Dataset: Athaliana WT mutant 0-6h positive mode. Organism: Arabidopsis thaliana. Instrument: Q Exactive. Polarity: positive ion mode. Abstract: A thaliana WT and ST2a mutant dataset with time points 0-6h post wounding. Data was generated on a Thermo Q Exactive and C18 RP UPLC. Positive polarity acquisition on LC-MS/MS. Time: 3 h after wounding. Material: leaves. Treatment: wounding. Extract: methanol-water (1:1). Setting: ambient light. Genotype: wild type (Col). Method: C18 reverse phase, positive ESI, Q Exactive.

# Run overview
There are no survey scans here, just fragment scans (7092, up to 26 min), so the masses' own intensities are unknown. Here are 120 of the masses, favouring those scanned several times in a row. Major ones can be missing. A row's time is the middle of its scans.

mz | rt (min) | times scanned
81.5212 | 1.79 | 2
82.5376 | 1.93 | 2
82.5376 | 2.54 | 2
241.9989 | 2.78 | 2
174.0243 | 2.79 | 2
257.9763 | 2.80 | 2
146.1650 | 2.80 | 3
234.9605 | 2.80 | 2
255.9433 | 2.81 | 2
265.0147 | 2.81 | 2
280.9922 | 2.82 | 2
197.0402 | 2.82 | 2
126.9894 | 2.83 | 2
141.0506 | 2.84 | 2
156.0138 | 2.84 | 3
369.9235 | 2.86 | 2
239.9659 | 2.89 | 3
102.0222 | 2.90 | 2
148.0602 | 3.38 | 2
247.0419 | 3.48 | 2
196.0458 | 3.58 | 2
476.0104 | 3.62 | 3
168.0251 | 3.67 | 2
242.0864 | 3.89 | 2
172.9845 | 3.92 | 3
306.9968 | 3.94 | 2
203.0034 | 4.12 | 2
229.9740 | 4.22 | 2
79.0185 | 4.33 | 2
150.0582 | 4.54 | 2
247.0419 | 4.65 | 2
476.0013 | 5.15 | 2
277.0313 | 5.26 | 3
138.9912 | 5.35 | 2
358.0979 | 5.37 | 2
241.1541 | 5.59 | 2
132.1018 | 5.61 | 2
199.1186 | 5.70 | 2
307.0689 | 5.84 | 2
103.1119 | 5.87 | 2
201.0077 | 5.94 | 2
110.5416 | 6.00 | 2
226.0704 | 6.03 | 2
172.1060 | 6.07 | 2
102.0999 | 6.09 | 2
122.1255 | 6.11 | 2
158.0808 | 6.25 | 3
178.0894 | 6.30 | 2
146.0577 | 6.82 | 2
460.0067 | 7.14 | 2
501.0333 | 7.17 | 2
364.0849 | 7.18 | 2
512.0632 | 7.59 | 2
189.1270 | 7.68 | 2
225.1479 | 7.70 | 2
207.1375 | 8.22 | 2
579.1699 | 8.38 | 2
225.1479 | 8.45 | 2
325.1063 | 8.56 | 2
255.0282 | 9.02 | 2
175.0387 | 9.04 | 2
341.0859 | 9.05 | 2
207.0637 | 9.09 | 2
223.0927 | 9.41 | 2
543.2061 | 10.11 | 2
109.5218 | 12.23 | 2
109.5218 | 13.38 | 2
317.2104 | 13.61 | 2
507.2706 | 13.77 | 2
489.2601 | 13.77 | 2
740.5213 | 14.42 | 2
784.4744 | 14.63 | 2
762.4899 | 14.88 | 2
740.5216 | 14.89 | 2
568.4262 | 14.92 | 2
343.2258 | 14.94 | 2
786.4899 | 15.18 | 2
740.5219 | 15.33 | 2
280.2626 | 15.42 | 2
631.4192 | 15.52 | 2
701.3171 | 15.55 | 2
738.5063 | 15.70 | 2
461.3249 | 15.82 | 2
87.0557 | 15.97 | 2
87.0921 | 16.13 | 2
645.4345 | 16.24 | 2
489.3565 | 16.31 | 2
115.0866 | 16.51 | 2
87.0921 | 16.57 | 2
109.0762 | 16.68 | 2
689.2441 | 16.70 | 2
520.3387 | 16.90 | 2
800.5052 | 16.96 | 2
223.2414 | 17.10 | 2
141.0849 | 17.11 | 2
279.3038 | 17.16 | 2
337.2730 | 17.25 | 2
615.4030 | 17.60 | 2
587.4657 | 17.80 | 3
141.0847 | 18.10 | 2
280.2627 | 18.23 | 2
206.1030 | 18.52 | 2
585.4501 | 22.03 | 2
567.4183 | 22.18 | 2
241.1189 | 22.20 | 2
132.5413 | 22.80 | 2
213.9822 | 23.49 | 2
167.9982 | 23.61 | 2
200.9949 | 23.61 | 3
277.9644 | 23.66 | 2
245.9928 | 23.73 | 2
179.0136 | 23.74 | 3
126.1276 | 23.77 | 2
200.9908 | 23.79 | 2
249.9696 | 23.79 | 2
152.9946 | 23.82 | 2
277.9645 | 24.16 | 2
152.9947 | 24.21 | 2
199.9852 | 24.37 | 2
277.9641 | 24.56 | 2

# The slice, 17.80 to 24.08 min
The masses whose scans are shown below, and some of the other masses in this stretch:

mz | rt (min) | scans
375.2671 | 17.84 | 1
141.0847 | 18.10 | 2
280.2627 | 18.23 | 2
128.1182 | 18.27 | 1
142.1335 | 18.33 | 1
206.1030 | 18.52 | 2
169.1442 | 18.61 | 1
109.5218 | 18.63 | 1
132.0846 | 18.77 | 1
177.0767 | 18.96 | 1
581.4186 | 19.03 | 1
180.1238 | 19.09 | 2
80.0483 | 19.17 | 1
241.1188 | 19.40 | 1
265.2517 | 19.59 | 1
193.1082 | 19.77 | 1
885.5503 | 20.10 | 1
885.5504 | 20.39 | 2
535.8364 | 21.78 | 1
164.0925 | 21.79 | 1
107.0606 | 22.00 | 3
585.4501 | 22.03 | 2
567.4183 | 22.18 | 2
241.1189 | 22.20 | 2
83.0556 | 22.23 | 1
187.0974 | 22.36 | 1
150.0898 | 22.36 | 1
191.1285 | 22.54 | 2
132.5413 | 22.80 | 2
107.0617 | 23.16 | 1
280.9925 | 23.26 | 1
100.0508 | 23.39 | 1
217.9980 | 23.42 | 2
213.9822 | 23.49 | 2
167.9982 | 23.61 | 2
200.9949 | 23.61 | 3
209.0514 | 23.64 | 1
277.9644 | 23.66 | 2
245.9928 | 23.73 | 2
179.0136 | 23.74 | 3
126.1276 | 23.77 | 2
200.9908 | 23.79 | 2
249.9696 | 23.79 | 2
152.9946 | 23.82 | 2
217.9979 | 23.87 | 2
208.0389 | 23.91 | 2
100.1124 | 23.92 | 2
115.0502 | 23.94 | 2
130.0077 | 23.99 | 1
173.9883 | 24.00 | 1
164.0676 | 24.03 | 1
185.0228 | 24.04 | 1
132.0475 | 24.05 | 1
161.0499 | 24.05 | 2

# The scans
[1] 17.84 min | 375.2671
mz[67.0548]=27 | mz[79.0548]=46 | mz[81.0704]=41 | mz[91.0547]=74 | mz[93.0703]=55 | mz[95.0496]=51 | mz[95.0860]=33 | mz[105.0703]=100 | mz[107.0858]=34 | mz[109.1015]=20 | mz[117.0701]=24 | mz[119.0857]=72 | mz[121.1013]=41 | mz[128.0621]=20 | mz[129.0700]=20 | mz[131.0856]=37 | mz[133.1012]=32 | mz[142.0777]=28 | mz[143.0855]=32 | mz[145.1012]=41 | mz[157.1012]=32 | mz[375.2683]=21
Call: Tentative composition C27H35O+.
Fragment ions:
  375.2683 C27H35O+ (precursor)
  157.1012 C12H13+
  145.1012 C11H13+
  143.0855 C11H11+
  142.0777 C11H10+•
  133.1012 C10H13+
  131.0856 C10H11+
  129.0700 C10H9+
  128.0621 C10H8+•
  121.1013 C9H13+
  119.0857 C9H11+
  117.0701 C9H9+
  109.1015 C8H13+
  107.0858 C8H11+
  105.0703 C8H9+
  95.0860 C7H11+
  95.0496 C6H7O+
  93.0703 C7H9+
  91.0547 C7H7+
  81.0704 C6H9+
  79.0548 C6H7+
  67.0548 C5H7+

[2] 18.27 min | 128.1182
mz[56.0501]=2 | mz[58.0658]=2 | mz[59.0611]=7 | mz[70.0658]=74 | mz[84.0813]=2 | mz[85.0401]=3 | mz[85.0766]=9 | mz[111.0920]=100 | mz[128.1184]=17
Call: Level 3: related to the [M+H]+ ion of 1-Methylhistamine, Cn1cnc(CCN)c1, with +H2 (+2.0157 Da). Ion C6H14N3+, neutral C6H13N3. The scaffold is a hypothesis.
Fragment ions:
  128.1184 C6H14N3+ (precursor)
  111.0920 C6H11N2+
  84.0813 C5H10N+
  70.0658 C4H8N+
  58.0658 C3H8N+
  56.0501 C3H6N+

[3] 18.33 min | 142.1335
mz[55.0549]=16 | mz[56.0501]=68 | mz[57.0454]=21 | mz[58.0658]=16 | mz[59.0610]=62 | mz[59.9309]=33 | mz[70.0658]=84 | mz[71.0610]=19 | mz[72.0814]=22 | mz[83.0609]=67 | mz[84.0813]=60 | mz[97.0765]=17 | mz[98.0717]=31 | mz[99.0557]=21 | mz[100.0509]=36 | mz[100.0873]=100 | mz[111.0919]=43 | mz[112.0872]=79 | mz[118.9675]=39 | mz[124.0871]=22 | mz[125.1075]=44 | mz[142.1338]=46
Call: The ion is C7H16N3+.
Fragment ions:
  142.1338 C7H16N3+ (precursor)
  125.1075 C7H13N2+
  112.0872 C5H10N3+
  111.0919 C6H11N2+
  100.0873 C4H10N3+
  98.0717 C4H8N3+
  97.0765 C5H9N2+
  84.0813 C5H10N+
  83.0609 C4H7N2+
  72.0814 C4H10N+
  71.0610 C3H7N2+
  70.0658 C4H8N+
  59.0610 C2H7N2+
  58.0658 C3H8N+
  57.0454 C2H5N2+
  56.0501 C3H6N+
  55.0549 C4H7+

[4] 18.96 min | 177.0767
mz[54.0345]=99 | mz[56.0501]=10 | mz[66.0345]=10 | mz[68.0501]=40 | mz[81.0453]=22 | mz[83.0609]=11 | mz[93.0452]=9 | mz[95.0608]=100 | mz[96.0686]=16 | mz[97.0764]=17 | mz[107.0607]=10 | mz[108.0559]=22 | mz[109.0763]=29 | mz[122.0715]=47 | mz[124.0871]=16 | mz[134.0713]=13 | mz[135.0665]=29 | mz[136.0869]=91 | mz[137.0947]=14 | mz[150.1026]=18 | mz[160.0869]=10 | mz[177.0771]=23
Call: The ion is C8H9N4O+.
Fragment ions:
  177.0771 C8H9N4O+ (precursor)
  135.0665 C6H7N4+
  134.0713 C7H8N3+
  122.0715 C6H8N3+
  109.0763 C6H9N2+
  108.0559 C5H6N3+
  107.0607 C6H7N2+
  95.0608 C5H7N2+
  93.0452 C5H5N2+
  83.0609 C4H7N2+
  81.0453 C4H5N2+
  68.0501 C4H6N+
  66.0345 C4H4N+
  56.0501 C3H6N+
  54.0345 C3H4N+

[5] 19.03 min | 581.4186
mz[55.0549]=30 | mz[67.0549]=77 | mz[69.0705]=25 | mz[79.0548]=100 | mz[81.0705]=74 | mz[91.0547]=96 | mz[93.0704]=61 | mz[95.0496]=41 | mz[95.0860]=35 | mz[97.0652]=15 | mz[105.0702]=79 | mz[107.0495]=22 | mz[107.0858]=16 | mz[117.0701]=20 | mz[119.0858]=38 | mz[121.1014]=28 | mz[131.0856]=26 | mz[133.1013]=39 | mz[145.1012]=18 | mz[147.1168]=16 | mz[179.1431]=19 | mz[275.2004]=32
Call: Formula C37H56O5 ([M+H]+), rings plus double bonds: 10. No structure assigned.
Fragment ions:
  275.2004 C18H27O2+
  179.1431 C12H19O+
  147.1168 C11H15+
  145.1012 C11H13+
  133.1013 C10H13+
  131.0856 C10H11+
  121.1014 C9H13+
  119.0858 C9H11+
  117.0701 C9H9+
  107.0858 C8H11+
  107.0495 C7H7O+
  105.0702 C8H9+
  97.0652 C6H9O+
  95.0860 C7H11+
  95.0496 C6H7O+
  93.0704 C7H9+
  91.0547 C7H7+
  81.0705 C6H9+
  79.0548 C6H7+
  69.0705 C5H9+
  67.0549 C5H7+
  55.0549 C4H7+

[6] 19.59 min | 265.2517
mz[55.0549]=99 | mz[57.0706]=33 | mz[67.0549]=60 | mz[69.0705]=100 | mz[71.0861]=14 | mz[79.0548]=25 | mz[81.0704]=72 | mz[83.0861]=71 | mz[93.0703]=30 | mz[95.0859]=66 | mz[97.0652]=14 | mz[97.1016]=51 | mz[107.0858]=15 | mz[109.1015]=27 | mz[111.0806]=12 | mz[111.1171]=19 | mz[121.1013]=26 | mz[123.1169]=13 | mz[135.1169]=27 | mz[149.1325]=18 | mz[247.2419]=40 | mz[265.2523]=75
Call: [M+H-H2O]+ of FA 18:1, C18H34O2; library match, given at the level the spectrum supports. (fatty acid).
Fragment ions:
  265.2523 C18H33O+ (precursor)
  247.2419 C18H31+
  149.1325 C11H17+
  135.1169 C10H15+
  123.1169 C9H15+
  121.1013 C9H13+
  111.1171 C8H15+
  111.0806 C7H11O+
  109.1015 C8H13+
  107.0858 C8H11+
  97.1016 C7H13+
  97.0652 C6H9O+
  95.0859 C7H11+
  93.0703 C7H9+
  83.0861 C6H11+
  81.0704 C6H9+
  79.0548 C6H7+
  71.0861 C5H11+
  69.0705 C5H9+
  67.0549 C5H7+
  57.0706 C4H9+
  55.0549 C4H7+

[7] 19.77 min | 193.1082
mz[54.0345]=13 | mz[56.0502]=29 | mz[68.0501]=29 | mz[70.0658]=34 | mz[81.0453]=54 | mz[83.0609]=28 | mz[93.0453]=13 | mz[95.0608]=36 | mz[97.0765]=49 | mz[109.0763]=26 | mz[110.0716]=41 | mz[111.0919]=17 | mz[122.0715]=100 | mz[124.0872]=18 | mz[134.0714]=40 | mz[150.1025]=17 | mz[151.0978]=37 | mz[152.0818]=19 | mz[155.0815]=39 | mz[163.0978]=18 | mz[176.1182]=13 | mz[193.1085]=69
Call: The ion is C9H13N4O+. Another ion of the same compound would help confirm this.
Fragment ions:
  193.1085 C9H13N4O+ (precursor)
  163.0978 C8H11N4+
  152.0818 C7H10N3O+
  151.0978 C7H11N4+
  150.1025 C8H12N3+
  134.0714 C7H8N3+
  124.0872 C6H10N3+
  122.0715 C6H8N3+
  111.0919 C6H11N2+
  110.0716 C5H8N3+
  109.0763 C6H9N2+
  97.0765 C5H9N2+
  95.0608 C5H7N2+
  93.0453 C5H5N2+
  83.0609 C4H7N2+
  81.0453 C4H5N2+
  70.0658 C4H8N+
  68.0501 C4H6N+
  56.0502 C3H6N+
  54.0345 C3H4N+

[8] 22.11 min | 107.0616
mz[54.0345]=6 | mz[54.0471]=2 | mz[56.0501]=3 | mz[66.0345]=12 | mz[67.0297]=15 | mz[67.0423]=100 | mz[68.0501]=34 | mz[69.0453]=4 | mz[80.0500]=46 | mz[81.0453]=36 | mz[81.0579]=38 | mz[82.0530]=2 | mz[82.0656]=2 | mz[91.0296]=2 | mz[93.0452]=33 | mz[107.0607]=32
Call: C6H7N2+; most likely C6H6N2 as [M+H]+. No structure assigned.
Fragment ions:
  107.0607 C6H7N2+ (precursor)
  93.0452 C5H5N2+
  81.0453 C4H5N2+
  80.0500 C5H6N+
  68.0501 C4H6N+
  67.0297 C3H3N2+
  66.0345 C4H4N+
  54.0345 C3H4N+

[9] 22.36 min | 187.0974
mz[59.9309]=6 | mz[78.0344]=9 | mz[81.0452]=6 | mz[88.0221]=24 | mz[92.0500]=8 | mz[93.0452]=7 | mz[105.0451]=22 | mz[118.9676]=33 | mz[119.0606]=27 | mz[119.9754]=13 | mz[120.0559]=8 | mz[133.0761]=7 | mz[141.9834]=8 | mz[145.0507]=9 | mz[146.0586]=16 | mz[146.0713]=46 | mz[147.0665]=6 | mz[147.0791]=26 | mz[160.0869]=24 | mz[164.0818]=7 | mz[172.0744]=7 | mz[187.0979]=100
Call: The ion is C10H11N4+.
Fragment ions:
  187.0979 C10H11N4+ (precursor)
  172.0744 C9H8N4+•
  160.0869 C9H10N3+
  147.0791 C8H9N3+•
  147.0665 C7H7N4+
  146.0713 C8H8N3+
  146.0586 C7H6N4+•
  145.0507 C7H5N4+
  133.0761 C8H9N2+
  120.0559 C6H6N3+
  119.0606 C7H7N2+
  105.0451 C6H5N2+
  93.0452 C5H5N2+
  92.0500 C6H6N+
  81.0452 C4H5N2+
  78.0344 C5H4N+

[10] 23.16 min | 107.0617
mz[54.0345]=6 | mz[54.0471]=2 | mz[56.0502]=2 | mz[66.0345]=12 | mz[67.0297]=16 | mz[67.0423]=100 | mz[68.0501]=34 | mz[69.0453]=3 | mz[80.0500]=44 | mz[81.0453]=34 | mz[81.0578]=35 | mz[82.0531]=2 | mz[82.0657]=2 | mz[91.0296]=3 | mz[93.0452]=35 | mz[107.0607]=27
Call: C6H7N2+; most likely C6H6N2 as [M+H]+. No structure assigned.
Fragment ions:
  107.0607 C6H7N2+ (precursor)
  93.0452 C5H5N2+
  81.0453 C4H5N2+
  80.0500 C5H6N+
  68.0501 C4H6N+
  67.0297 C3H3N2+
  66.0345 C4H4N+
  54.0345 C3H4N+

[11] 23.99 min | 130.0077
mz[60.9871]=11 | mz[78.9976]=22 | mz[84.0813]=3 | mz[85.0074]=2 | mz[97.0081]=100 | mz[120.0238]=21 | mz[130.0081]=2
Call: Probably not a sample metabolite as such: aluminium adduct ion, AlC3H5NO3+.

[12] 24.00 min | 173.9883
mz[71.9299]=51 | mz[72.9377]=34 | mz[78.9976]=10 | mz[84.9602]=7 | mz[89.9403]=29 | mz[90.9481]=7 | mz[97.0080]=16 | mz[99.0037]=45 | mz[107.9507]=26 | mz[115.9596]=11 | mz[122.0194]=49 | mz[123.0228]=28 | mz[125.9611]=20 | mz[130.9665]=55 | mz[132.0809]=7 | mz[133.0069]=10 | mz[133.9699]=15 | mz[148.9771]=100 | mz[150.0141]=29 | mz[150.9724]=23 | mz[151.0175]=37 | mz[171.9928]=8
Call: Reads as inorganic or metal-containing ion. A better scan would help confirm this.

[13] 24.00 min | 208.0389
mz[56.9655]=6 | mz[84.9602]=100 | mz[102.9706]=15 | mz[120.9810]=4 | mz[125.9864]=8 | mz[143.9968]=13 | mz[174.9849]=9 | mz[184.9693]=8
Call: Reads as inorganic or metal-containing ion.

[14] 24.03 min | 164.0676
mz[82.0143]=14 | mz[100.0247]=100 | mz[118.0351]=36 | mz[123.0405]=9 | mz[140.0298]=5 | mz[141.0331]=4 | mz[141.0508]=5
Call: Probably not a sample metabolite as such: magnesium adduct ion, MgC6H10N3O+.

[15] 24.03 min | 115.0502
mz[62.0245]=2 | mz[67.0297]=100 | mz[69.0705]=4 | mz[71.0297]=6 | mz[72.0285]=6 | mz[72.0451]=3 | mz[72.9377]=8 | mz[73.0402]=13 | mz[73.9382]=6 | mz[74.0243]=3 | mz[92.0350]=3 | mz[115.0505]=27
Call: Tentative composition C4H7N2O2+.
Fragment ions:
  115.0505 C4H7N2O2+ (precursor)
  73.0402 C2H5N2O+
  67.0297 C3H3N2+

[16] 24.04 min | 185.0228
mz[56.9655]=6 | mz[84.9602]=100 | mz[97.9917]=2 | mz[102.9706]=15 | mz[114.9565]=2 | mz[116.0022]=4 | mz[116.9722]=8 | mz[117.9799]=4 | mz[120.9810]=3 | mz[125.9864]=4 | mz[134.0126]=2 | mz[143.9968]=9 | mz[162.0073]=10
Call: Probably not a sample metabolite as such: calcium adduct ion, CaC5H9N2O3+.

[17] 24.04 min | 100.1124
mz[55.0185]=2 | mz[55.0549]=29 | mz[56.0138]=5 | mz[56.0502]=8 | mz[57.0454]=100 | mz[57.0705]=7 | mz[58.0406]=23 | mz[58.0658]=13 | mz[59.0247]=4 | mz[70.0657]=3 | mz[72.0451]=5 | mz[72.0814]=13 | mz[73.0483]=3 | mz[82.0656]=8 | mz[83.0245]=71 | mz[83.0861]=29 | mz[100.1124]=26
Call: C6H14N+; most likely C6H13N as [M+H]+. No structure assigned.

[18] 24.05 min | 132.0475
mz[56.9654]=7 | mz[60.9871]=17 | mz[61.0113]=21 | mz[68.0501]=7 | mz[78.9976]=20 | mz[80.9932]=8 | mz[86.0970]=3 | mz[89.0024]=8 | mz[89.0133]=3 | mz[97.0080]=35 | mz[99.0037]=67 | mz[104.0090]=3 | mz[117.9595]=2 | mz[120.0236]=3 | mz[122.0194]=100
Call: Tentative composition C5H10NOS+. Much of the strong signal is not assigned to this ion.

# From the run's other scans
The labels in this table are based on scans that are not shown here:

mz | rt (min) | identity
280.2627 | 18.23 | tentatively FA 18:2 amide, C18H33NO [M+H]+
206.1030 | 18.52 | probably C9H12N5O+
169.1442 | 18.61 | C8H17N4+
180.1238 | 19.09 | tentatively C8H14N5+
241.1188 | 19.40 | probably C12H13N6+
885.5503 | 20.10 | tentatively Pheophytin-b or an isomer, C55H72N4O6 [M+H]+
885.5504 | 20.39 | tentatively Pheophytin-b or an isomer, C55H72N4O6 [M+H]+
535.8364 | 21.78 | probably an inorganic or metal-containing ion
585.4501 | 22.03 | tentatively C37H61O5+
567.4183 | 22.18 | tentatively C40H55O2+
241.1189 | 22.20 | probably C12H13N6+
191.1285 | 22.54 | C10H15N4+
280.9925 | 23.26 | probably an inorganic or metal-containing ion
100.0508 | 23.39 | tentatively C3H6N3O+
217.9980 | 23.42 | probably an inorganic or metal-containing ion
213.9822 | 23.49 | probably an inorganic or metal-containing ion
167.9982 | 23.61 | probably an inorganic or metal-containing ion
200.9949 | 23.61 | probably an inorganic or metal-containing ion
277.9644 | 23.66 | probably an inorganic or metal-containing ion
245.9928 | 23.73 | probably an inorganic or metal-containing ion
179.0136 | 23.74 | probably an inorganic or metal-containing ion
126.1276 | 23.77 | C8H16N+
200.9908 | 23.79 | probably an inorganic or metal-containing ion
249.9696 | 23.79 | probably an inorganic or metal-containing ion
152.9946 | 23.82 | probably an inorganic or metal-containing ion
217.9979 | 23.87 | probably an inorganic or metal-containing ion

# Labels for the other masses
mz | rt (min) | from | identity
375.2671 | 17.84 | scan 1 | tentatively C27H35O+
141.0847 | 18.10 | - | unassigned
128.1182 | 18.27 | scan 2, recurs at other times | probably C6H13N3 [M+H]+ (perhaps background, or a peak's tail)
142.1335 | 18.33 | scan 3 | C7H16N3+
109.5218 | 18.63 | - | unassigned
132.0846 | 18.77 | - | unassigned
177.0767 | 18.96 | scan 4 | C8H9N4O+
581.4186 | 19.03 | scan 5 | probably C37H56O5 [M+H]+
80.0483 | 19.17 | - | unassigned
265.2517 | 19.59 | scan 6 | putatively FA 18:1, C18H34O2 [M+H-H2O]+
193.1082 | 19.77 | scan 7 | probably C9H13N4O+
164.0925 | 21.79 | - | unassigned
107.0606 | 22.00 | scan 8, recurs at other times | probably C6H6N2 [M+H]+ (perhaps background, or a peak's tail)
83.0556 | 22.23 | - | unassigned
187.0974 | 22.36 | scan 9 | C10H11N4+
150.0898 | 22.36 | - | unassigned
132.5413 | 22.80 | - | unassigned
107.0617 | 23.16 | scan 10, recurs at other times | probably C6H6N2 [M+H]+ (perhaps background, or a peak's tail)
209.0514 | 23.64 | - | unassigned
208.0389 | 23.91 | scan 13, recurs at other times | probably an inorganic or metal-containing ion (perhaps background, or a peak's tail)
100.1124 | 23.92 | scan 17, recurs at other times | probably C6H13N [M+H]+ (perhaps background, or a peak's tail)
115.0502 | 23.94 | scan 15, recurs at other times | tentatively C4H7N2O2+ (perhaps background, or a peak's tail)
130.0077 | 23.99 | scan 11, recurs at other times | probably an aluminium adduct ion (perhaps background, or a peak's tail)
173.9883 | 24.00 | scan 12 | probably an inorganic or metal-containing ion
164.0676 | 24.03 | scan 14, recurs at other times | probably a magnesium adduct ion (perhaps background, or a peak's tail)
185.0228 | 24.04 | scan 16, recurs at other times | probably a calcium adduct ion (perhaps background, or a peak's tail)
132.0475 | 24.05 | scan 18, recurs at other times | tentatively C5H10NOS+ (the spectrum may be mixed) (perhaps background, or a peak's tail)
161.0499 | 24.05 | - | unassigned